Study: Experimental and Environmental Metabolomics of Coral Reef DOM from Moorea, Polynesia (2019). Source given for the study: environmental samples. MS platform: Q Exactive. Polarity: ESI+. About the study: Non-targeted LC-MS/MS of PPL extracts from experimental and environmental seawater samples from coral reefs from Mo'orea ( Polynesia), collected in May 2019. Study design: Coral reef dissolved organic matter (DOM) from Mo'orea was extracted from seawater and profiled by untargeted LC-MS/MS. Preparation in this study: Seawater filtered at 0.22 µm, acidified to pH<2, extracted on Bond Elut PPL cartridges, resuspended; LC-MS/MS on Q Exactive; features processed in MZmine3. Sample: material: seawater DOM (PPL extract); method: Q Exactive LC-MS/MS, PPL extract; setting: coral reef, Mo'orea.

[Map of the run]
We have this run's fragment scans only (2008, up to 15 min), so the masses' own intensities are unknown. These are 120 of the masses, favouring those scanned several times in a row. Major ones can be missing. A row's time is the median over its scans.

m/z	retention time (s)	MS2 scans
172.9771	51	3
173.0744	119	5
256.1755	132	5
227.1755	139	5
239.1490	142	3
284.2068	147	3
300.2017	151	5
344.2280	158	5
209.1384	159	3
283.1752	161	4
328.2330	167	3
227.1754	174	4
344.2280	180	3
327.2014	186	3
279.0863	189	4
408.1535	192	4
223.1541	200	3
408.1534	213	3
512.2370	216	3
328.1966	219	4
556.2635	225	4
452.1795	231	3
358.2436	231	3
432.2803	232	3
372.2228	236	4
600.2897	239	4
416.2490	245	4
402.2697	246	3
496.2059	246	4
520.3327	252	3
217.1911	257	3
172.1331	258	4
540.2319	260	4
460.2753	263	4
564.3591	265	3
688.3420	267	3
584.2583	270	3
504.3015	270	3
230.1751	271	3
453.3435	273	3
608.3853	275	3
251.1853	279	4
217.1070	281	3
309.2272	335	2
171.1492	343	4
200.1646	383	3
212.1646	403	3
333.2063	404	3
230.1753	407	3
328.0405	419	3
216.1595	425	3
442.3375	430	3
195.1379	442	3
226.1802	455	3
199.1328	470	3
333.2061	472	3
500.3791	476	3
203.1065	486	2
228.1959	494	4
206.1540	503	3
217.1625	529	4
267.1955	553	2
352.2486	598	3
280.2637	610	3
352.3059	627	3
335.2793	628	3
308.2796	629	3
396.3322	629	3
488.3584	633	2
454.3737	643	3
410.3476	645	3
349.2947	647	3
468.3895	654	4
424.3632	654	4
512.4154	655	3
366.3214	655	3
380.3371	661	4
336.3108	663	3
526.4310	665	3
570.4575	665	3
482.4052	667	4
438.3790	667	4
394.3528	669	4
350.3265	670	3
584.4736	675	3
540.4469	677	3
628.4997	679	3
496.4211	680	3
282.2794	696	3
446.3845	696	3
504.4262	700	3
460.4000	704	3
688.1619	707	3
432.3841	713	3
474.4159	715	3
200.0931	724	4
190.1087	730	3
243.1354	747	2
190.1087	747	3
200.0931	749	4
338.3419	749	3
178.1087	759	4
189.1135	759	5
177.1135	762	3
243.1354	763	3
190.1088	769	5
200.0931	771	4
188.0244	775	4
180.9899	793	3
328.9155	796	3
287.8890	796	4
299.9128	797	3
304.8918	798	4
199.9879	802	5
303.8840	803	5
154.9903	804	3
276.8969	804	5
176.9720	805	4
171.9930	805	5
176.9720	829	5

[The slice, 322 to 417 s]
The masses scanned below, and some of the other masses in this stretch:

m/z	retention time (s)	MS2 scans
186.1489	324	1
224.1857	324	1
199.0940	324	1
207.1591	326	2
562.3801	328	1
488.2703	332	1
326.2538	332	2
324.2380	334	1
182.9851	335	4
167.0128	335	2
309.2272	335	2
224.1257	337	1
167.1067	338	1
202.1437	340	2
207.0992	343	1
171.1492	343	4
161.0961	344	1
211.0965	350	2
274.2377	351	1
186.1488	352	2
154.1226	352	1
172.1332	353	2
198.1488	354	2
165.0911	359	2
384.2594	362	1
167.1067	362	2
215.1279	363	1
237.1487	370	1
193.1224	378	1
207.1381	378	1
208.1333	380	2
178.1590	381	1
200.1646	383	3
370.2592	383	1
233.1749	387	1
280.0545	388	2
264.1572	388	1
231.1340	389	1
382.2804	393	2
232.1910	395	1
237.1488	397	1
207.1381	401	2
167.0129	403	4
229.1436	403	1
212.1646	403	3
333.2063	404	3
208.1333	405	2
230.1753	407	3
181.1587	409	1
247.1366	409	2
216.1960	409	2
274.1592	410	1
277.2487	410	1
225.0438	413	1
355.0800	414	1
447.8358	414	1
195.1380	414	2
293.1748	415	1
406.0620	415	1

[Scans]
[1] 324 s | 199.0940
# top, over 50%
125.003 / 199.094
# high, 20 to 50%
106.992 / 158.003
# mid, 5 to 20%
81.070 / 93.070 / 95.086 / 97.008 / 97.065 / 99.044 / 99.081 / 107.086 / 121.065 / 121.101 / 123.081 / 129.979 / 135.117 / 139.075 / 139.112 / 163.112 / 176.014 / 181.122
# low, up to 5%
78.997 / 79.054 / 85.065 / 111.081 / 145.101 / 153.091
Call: Ion formula probably C8H16NaO4+. This scan alone may not settle the call. Much of the strong signal is not assigned to this ion.

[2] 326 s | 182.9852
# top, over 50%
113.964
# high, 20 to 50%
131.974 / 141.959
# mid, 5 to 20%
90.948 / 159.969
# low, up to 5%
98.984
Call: Likely inorganic or metal-containing ion. Confidence 0.80.

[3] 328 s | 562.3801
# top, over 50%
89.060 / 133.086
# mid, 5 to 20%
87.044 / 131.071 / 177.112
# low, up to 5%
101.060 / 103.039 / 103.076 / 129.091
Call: Ion C25H56NO12+, likely [M+NH4]+ of C25H52O12; structure open. Confidence 0.98. Class: Organooxygen compounds.
Annotated peaks: 87.044 = C4H7O2+; 89.060 = C4H9O2+; 131.071 = C6H11O3+; 133.086 = C6H13O3+; 177.112 = C8H17O4+
Candidates for C25H52O12 [M+NH4]+, with the chance of each: CC(C)OCCOCCOCCOCCOCCOCCOCCOCCOCCOCCOCCO (0.06); CCOCCOCCOCCOCCOCCOCCOCCOCCOCCOCCOCCOC (0.05); CC(COCCOCCOCCOCCOCCO)OCC(C)OCC(C)OCCOCCOCCO (in silico) (0.04); other (0.85)

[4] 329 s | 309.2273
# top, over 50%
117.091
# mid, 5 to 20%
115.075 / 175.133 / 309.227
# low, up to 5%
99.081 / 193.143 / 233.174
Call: [M+H]+ of C15H32O6; a weak lead is PPG (5), CC(O)COC(C)COC(C)COC(C)COC(C)CO or something close to it. Confidence 0.51.
Annotated peaks: 99.081 = C6H11O+; 115.075 = C6H11O2+; 117.091 = C6H13O2+; 175.133 = C9H19O3+; 193.143 = C9H21O4+; 309.227 = C15H33O6+ precursor
Candidates for C15H32O6 [M+H]+, with the chance of each: PPG (5), CC(O)COC(C)COC(C)COC(C)COC(C)CO (0.20); OCCCOCCCOCCCOCCCOCCCO (0.10); CC(O)COCC(C)OC(C)COCC(C)OC(C)CO (0.08); CC(O)COC(C)COCC(C)OCC(C)OCC(C)O (0.05); CC(O)COCC(C)OCC(C)OCC(C)OCC(C)O (in silico) (0.03); other (0.54)

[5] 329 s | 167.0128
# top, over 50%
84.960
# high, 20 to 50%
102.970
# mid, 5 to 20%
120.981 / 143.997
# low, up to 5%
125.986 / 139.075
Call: Likely inorganic or metal-containing ion. Confidence 0.80.

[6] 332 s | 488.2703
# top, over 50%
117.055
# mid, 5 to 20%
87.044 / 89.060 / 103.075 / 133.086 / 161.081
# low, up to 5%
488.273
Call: Ion C20H42NO12+, likely [M+NH4]+ of C20H38O12; structure open. Confidence 0.98.
Annotated peaks: 87.044 = C4H7O2+; 89.060 = C4H9O2+; 103.075 = C5H11O2+; 117.055 = C5H9O3+; 133.086 = C6H13O3+; 161.081 = C7H13O4+; 488.273 = C20H42NO12+ precursor

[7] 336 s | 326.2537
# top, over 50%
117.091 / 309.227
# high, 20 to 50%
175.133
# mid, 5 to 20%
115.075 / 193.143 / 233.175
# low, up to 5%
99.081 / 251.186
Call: Comes out with scan 4, and the two masses fit one molecule, C15H32O6, as [M+H]+ there and [M+NH4]+ here. [M+NH4]+ of C15H32O6; a weak lead is PPG (5), CC(O)COC(C)COC(C)COC(C)COC(C)CO or something close to it. Confidence 0.57.
Annotated peaks: 99.081 = C6H11O+; 115.075 = C6H11O2+; 117.091 = C6H13O2+; 175.133 = C9H19O3+; 193.143 = C9H21O4+; 233.175 = C12H25O4+; 309.227 = C15H33O6+ loss of NH3
Candidates for C15H32O6 [M+NH4]+, with the chance of each: PPG (5), CC(O)COC(C)COC(C)COC(C)COC(C)CO (0.33); OCCCOCCCOCCCOCCCOCCCO (0.22); CC(O)COCC(C)OCC(C)OCC(C)OCC(C)O (in silico) (0.06); CC(O)COC(C)COCC(C)OCC(C)OCC(C)O (0.04); CC(O)COCC(C)OC(C)COCC(C)OC(C)CO (0.03); other (0.32)

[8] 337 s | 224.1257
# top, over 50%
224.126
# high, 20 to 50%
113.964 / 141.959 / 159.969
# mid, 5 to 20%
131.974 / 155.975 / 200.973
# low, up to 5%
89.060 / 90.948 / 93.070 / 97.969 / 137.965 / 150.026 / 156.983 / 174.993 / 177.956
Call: Composition C10H19NNaO3+; not identified further. This ion alone may not settle the call. Much of the strong signal is not assigned to this ion.

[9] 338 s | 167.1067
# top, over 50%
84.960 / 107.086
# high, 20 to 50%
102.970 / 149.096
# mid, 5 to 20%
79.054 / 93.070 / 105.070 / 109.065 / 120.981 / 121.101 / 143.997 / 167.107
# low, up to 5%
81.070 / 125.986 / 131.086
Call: Composition C10H15O2+; not identified further. Much of the strong signal is not assigned to this ion.

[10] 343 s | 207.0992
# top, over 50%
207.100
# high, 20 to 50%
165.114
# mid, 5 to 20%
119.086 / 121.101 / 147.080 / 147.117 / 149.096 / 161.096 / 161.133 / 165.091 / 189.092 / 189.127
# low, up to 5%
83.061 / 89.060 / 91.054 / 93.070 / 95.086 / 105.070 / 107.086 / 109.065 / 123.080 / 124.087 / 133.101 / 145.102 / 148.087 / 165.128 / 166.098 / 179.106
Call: Ion C10H16NaO3+, likely [M+Na]+ of C10H16O3; structure open. Confidence 0.83.
Annotated peaks: 89.060 = C4H9O2+; 91.054 = C7H7+; 93.070 = C7H9+; 95.086 = C7H11+; 105.070 = C8H9+; 107.086 = C8H11+; 109.065 = C7H9O+ loss of C3H7NaO2; 119.086 = C9H11+; 121.101 = C9H13+ loss of CH3NaO3; 123.080 = C8H11O+ loss of C2H5NaO2; 133.101 = C10H13+; 147.080 = C10H11O+; 149.096 = C10H13O+; 165.091 = C10H13O2+; 207.100 = C10H16NaO3+ precursor

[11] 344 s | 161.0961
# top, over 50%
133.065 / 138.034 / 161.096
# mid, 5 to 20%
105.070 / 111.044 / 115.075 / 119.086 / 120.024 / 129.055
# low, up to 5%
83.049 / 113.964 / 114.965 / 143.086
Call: Composition C11H13O+; not identified further.

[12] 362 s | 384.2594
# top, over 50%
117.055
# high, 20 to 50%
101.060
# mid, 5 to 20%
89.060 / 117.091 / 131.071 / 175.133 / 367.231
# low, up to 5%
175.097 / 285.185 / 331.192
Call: Ion C17H38NO8+, likely [M+NH4]+ of C17H34O8; structure open. Confidence 0.96.
Annotated peaks: 89.060 = C4H9O2+; 101.060 = C5H9O2+; 117.055 = C5H9O3+; 117.091 = C6H13O2+; 131.071 = C6H11O3+; 175.097 = C8H15O4+; 175.133 = C9H19O3+

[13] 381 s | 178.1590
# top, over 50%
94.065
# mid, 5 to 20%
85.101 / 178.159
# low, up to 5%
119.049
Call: Ion C12H20N+, likely [M+H]+ of C12H19N; structure open. Confidence 0.98. Class: Organonitrogen compounds.
Annotated peaks: 85.101 = C6H13+ loss of C6H7N; 94.065 = C6H8N+ loss of C6H12; 178.159 = C12H20N+ precursor

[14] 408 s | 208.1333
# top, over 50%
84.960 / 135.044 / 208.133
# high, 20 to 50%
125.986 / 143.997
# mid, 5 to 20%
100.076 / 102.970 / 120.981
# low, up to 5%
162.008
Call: Composition C12H18NO2+; not identified further. This scan alone may not settle the call. Much of the strong signal is not assigned to this ion.

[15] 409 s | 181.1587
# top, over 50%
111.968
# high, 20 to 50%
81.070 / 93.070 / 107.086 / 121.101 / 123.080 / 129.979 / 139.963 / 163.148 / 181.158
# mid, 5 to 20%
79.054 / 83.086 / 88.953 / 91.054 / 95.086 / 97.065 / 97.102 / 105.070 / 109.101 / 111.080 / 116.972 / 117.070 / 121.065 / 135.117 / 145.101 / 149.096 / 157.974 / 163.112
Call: Composition C12H21O+; not identified further. Confidence 0.93.
Annotated peaks: 79.054 = C6H7+; 81.070 = C6H9+; 83.086 = C6H11+ loss of C6H10O; 91.054 = C7H7+; 93.070 = C7H9+ loss of C5H12O; 95.086 = C7H11+ loss of C5H10O; 97.065 = C6H9O+ loss of C6H12; 97.102 = C7H13+ loss of C5H8O; 107.086 = C8H11+ loss of C4H10O; 109.101 = C8H13+ loss of C4H8O; 111.080 = C7H11O+ loss of C5H10; 121.101 = C9H13+ loss of C3H8O; 123.080 = C8H11O+ loss of C4H10; 135.117 = C10H15+ loss of C2H6O; 163.148 = C12H19+ loss of H2O; 181.158 = C12H21O+ precursor

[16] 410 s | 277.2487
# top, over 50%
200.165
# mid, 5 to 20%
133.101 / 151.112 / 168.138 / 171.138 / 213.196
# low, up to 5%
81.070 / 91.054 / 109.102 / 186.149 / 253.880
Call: Ranked ion formulas (unconfirmed): C14H33N2O3+ 0.32.

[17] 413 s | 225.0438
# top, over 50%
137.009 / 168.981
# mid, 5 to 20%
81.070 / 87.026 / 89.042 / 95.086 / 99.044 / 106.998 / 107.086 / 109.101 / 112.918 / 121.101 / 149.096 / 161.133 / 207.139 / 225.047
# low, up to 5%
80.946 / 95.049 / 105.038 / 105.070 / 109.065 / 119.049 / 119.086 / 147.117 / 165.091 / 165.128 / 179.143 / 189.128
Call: Neutral losses: C4H8 to 168.981. Small ions: 99.044 C5H7O2+, 81.070 C6H9+. Ranked ion formulas (unconfirmed): C8H9N4O2S+ 0.11.

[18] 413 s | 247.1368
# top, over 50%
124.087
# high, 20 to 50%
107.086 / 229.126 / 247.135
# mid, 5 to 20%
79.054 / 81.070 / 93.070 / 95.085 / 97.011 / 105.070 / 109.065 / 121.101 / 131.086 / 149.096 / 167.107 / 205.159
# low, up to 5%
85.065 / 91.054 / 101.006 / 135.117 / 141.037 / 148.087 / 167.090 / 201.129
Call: Ion formula probably C12H23O3S+. This scan alone may not settle the call. Confidence 0.73.
Annotated peaks: 79.054 = C6H7+; 81.070 = C6H9+; 85.065 = C5H9O+; 91.054 = C7H7+; 93.070 = C7H9+; 95.085 = C7H11+; 97.011 = C5H5S+; 105.070 = C8H9+; 107.086 = C8H11+; 109.065 = C7H9O+; 121.101 = C9H13+; 131.086 = C10H11+; 149.096 = C10H13O+; 167.107 = C10H15O2+; 229.126 = C12H21O2S+ loss of H2O; 247.135 = C12H23O3S+ precursor

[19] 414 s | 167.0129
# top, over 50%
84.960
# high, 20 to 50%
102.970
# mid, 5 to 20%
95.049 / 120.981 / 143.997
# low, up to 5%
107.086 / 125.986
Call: Likely inorganic or metal-containing ion. Confidence 0.80.

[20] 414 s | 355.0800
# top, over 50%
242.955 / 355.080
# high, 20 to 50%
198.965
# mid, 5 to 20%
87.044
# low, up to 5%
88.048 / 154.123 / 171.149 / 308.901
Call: Small ions: 154.123 C9H16NO+, 87.044 C4H7O2+.

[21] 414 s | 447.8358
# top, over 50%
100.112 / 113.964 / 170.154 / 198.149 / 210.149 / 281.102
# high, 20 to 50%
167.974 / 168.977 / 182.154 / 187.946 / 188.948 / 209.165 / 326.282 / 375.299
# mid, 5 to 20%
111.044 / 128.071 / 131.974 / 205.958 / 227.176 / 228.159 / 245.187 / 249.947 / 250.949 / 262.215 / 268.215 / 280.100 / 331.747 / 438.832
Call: Small ions: 170.154 C10H20NO+, 128.071 C6H10NO2+, 111.044 C6H7O2+, 100.112 C6H14N+.

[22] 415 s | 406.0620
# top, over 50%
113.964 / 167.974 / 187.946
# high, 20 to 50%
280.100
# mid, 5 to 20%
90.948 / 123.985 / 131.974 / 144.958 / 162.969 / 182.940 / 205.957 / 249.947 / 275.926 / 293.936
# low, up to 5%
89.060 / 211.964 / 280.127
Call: Likely inorganic or metal-containing ion. Confidence 0.80.

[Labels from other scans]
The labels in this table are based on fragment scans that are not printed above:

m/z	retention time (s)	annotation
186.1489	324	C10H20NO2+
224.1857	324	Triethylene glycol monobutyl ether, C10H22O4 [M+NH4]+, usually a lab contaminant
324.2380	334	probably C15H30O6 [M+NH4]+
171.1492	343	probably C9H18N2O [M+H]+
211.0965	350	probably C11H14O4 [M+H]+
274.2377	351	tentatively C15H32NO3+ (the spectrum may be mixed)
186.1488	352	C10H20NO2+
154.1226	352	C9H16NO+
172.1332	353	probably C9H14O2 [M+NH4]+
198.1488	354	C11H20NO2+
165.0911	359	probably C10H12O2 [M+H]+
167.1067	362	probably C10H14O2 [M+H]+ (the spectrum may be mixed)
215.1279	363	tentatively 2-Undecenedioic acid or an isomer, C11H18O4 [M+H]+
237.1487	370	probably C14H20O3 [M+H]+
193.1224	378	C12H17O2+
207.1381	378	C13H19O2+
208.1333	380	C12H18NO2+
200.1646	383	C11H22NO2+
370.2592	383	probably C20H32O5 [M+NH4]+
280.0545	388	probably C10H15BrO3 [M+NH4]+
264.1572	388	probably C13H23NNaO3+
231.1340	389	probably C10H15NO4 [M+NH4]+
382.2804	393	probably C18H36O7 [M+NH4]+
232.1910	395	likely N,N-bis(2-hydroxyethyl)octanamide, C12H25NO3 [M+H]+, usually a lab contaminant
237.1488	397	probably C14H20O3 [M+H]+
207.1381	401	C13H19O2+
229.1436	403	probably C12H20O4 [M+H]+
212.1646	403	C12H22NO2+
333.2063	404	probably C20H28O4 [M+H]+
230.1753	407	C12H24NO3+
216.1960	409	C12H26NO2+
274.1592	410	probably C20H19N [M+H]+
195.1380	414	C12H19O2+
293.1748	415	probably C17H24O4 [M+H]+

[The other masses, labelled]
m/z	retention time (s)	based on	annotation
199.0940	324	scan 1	tentatively C8H16NaO4+ (the spectrum may be mixed)
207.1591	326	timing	probably [M+H]+ of the molecule that gives 224.1857 (Triethylene glycol monobutyl ether), usually a lab contaminant
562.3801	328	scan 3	probably C25H52O12 [M+NH4]+, in a PEG-type series, so probably a contaminant
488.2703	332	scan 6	probably C20H38O12 [M+NH4]+
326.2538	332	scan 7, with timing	probably [M+NH4]+ of the molecule that gives 309.2272 (tentatively PPG (5) or an isomer), usually a lab contaminant
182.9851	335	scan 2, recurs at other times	probably an inorganic or metal-containing ion (perhaps background, or a peak's tail)
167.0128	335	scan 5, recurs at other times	probably an inorganic or metal-containing ion (perhaps background, or a peak's tail)
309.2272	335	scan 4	tentatively PPG (5) or an isomer, C15H32O6 [M+H]+, usually a lab contaminant
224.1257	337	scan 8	probably C10H19NNaO3+ (the spectrum may be mixed)
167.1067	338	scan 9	probably C10H15O2+ (the spectrum may be mixed)
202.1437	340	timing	probably [M+NH4]+ of the molecule that gives 207.0992 (C10H16O3)
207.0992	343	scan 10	probably C10H16O3 [M+Na]+
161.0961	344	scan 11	probably C11H13O+
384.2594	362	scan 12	probably C17H34O8 [M+NH4]+
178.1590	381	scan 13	probably C12H19N [M+H]+
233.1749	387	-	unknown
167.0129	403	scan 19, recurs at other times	probably an inorganic or metal-containing ion (perhaps background, or a peak's tail)
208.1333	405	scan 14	probably C12H18NO2+ (the spectrum may be mixed)
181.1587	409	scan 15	C12H21O+
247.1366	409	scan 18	tentatively C12H23O3S+
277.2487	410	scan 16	unknown
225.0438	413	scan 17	unknown
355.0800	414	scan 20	unknown
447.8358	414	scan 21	unknown
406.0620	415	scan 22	probably an inorganic or metal-containing ion

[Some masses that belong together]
- At 324 s, 2 masses probably come from one molecule, Triethylene glycol monobutyl ether (C10H22O4), usually a lab contaminant: 224.1857 [M+NH4]+ and 207.1591 [M+H]+.
- At 335 s, 2 masses probably come from one molecule, tentatively PPG (5) or an isomer (C15H32O6), usually a lab contaminant: 309.2272 [M+H]+ and 326.2538 [M+NH4]+.
- At 343 s, 2 masses probably come from one molecule, C10H16O3: 207.0992 [M+Na]+ and 202.1437 [M+NH4]+.